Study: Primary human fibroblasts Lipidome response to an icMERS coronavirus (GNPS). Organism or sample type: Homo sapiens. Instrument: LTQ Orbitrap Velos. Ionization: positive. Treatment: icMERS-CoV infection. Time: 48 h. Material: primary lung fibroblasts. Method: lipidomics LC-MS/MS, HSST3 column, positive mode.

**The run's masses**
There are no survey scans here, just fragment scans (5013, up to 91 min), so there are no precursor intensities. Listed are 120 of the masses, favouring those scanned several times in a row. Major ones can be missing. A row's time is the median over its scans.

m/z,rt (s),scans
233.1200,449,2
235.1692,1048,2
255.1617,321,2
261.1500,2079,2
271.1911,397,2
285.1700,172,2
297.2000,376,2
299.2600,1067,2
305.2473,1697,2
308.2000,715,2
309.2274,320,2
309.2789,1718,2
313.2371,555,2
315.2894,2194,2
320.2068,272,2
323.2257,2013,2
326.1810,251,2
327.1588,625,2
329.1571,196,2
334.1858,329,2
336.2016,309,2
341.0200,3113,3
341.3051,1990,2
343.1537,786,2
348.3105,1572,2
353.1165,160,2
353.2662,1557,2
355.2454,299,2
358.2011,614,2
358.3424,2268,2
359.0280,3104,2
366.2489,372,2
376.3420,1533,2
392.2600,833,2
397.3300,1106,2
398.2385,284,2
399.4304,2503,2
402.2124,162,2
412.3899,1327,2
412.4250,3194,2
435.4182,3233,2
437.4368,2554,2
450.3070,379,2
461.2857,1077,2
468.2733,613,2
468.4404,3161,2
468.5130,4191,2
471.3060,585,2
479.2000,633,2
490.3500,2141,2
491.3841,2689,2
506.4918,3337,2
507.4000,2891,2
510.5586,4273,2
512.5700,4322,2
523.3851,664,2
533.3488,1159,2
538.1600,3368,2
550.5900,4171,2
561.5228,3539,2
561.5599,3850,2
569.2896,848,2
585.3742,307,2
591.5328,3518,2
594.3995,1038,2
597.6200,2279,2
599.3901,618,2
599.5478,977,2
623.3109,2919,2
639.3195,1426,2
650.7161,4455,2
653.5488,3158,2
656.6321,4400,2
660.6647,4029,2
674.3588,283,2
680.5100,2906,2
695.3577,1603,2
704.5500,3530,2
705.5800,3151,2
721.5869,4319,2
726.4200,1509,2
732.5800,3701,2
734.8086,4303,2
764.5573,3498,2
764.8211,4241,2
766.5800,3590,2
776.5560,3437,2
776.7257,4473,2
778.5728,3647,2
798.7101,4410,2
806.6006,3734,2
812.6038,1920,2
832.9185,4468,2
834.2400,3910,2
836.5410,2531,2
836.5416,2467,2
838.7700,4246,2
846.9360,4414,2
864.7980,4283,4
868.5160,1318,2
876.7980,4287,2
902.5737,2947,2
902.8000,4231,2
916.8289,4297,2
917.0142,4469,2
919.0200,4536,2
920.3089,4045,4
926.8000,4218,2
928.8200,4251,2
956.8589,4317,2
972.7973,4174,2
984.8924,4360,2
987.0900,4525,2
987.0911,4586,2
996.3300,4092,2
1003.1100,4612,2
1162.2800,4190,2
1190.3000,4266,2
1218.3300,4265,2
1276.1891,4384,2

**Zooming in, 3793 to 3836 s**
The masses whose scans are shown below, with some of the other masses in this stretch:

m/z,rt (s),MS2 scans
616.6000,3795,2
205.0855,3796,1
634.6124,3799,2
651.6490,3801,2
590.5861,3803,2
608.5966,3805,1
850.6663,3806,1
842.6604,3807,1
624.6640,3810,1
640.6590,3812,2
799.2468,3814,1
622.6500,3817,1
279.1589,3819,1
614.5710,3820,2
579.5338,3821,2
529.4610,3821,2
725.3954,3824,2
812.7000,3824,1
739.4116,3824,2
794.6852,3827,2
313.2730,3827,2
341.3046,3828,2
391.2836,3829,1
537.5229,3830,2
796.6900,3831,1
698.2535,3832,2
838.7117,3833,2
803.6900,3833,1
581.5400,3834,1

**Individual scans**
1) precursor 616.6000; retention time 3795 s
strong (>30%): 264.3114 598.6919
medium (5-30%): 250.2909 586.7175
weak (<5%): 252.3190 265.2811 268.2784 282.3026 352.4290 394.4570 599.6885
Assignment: Ion formula C41H78NO2+; adduct and structure open. This scan alone may not settle the call. Some main peaks are unassigned, so the spectrum may be mixed.

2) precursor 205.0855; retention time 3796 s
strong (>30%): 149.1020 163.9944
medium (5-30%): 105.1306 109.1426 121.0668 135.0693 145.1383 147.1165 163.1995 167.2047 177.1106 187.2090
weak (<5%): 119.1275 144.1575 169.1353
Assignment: Ion formula C12H13O3+; adduct and structure open. This scan alone may not settle the call. Some main peaks are unassigned, so the spectrum may be mixed.

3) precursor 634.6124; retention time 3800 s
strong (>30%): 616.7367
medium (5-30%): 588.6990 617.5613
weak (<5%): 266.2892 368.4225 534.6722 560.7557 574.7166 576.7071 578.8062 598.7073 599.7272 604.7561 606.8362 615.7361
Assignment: Reads as inorganic or metal-containing ion.

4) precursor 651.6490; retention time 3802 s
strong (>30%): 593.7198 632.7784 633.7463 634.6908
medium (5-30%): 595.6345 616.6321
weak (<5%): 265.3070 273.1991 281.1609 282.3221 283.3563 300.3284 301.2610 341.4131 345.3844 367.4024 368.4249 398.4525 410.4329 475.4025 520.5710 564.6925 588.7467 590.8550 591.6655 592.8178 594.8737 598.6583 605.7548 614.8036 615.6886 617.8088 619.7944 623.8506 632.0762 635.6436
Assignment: Best ion formula, uncertain: C42H84NO3+. What was isolated is the M+1 isotope of that ion.

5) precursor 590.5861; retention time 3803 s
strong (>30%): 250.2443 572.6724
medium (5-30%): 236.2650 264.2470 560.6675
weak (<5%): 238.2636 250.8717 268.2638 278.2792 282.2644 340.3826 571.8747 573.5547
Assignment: Ion formula C39H76NO2+; adduct and structure open. This scan alone may not settle the call. Some main peaks are unassigned, so the spectrum may be mixed.

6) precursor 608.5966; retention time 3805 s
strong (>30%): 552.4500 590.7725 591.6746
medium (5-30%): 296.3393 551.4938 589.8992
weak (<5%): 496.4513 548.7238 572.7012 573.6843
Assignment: Best ion formula, uncertain: C39H78NO3+.

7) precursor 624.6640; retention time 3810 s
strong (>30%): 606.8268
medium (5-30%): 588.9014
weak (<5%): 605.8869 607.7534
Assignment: Reads as inorganic or metal-containing ion. This scan alone may not settle the call.

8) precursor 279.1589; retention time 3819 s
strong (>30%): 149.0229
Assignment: Ion C16H23O4+, likely [M+H]+ of C16H22O4; structure open. Likely class: Benzene and substituted derivatives. This scan alone may not settle the call.
Fragment ions: 149.0229: C8H5O3+

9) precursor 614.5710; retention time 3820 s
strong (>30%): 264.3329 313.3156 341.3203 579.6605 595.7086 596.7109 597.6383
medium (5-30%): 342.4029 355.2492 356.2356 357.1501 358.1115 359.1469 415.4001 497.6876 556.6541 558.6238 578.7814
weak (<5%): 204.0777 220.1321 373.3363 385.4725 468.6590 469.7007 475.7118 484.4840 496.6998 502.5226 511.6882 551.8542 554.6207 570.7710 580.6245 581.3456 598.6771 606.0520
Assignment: Best ion formula, uncertain: C37H76NO5+. This scan alone may not settle the call. Some main peaks are unassigned, so the spectrum may be mixed.

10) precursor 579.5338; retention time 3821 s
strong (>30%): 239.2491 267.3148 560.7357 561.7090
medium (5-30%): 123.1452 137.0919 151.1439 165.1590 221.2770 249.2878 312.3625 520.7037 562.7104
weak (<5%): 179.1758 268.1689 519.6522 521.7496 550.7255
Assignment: Ion formula C37H71O4+; adduct and structure open. This scan alone may not settle the call.

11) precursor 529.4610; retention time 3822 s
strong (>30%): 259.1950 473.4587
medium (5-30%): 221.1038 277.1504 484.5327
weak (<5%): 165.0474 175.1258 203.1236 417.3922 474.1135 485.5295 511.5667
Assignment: Ion formula C35H61O3+; adduct and structure open. This scan alone may not settle the call. Some main peaks are unassigned, so the spectrum may be mixed.

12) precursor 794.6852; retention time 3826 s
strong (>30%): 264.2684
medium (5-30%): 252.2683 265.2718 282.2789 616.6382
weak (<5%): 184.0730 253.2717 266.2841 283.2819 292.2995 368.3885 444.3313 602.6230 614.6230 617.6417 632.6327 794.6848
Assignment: Ion C48H92NO7+, likely [M+H-H2O]+ of C48H93NO8; structure open. Likely class: Sphingolipids.
Fragment ions: 252.2683: C17H34N+ | 264.2684: C18H34N+ | 282.2789: C18H36NO+ | 616.6382: C42H82NO+ | 794.6848: precursor

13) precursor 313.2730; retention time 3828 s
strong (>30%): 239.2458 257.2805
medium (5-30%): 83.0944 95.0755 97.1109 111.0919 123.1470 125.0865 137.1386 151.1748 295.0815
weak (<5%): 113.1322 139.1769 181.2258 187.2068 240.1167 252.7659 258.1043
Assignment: Best ion formula, uncertain: C19H37O3+. Some main peaks are unassigned, so the spectrum may be mixed.

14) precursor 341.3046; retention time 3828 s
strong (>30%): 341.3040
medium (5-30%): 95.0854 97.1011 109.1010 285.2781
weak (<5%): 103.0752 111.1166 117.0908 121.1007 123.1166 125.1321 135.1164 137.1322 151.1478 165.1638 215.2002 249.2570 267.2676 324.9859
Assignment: Probably MG 18:0, C21H42O4, as [M+H-H2O]+.
Fragment ions: 95.0854: C7H11+ | 97.1011: C7H13+ | 103.0752: C5H11O2+ | 109.1010: C8H13+ | 111.1166: C8H15+ | 117.0908: C6H13O2+ | 121.1007: C9H13+ | 123.1166: C9H15+ | 125.1321: C9H17+ | 135.1164: C10H15+ | 137.1322: C10H17+ | 151.1478: C11H19+ | 165.1638: C12H21+ | 215.2002: C13H27O2+ | 249.2570: C18H33+ (loss of C3H8O3) | 267.2676: C18H35O+ (loss of C3H6O2) | 285.2781: C18H37O2+ (loss of C3H4O) | 341.3040: precursor

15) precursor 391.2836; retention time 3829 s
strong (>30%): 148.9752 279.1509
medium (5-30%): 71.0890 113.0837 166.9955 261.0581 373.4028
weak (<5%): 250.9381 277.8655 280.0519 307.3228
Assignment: Best ion formula, uncertain: C24H39O4+. This scan alone may not settle the call. Some main peaks are unassigned, so the spectrum may be mixed.

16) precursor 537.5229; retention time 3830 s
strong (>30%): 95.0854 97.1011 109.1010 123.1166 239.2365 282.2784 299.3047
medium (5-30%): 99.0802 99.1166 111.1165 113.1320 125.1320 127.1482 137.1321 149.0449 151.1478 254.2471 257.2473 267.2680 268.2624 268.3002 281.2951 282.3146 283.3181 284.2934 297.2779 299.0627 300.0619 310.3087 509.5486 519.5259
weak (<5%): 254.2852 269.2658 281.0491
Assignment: Fragments with one fitting formula: 151.1478 C11H19+, 137.1321 C10H17+, 127.1482 C9H19+, 125.1320 C9H17+, 123.1166 C9H15+, 113.1320 C8H17+, 111.1165 C8H15+, 109.1010 C8H13+, 99.1166 C7H15+, 97.1011 C7H13+, 95.0854 C7H11+.

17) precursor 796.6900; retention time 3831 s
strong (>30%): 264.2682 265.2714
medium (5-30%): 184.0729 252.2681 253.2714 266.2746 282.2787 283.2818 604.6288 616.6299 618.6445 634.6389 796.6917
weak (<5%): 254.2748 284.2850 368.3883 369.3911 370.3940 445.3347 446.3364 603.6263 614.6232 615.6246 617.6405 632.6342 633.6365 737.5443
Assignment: Best ion formula, uncertain: C48H92NO7+. What was isolated is the M+2 isotope of that ion.

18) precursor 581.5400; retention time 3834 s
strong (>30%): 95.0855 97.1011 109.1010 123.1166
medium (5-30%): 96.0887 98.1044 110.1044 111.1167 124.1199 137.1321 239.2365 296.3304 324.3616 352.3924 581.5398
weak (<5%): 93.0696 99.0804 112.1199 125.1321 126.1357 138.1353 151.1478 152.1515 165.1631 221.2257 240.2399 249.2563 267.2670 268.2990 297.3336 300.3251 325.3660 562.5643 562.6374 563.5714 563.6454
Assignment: Fragments with one fitting formula: 137.1321 C10H17+, 123.1166 C9H15+, 111.1167 C8H15+, 109.1010 C8H13+, 97.1011 C7H13+, 95.0855 C7H11+.

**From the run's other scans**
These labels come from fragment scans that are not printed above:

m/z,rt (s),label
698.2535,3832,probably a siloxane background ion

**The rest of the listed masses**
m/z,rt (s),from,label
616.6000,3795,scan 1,probably C41H78NO2+ (the spectrum may be mixed)
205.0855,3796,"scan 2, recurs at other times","probably C12H13O3+ (the spectrum may be mixed) (perhaps background, or a peak's tail)"
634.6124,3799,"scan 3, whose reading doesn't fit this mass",not assigned
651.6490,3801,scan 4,perhaps an isotope peak of C42H84NO3+
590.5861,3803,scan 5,probably C39H76NO2+ (the spectrum may be mixed)
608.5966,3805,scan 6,tentatively C39H78NO3+
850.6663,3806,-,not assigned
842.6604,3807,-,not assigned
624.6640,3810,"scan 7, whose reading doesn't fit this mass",not assigned
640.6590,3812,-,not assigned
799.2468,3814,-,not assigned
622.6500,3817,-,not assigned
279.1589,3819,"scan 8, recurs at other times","probably C16H22O4 [M+H]+ (perhaps background, or a peak's tail)"
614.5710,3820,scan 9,tentatively C37H76NO5+ (the spectrum may be mixed)
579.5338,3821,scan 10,probably C37H71O4+
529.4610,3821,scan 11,probably C35H61O3+ (the spectrum may be mixed)
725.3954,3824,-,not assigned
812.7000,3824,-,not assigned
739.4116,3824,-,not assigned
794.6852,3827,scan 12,probably C48H93NO8 [M+H-H2O]+
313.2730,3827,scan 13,tentatively C19H37O3+ (the spectrum may be mixed)
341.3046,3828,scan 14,"likely MG 18:0, C21H42O4 [M+H-H2O]+"
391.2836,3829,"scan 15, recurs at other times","tentatively C24H39O4+ (the spectrum may be mixed) (perhaps background, or a peak's tail)"
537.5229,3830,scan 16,not assigned
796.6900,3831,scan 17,perhaps an isotope peak of C48H92NO7+
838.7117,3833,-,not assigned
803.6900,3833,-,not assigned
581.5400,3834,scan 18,not assigned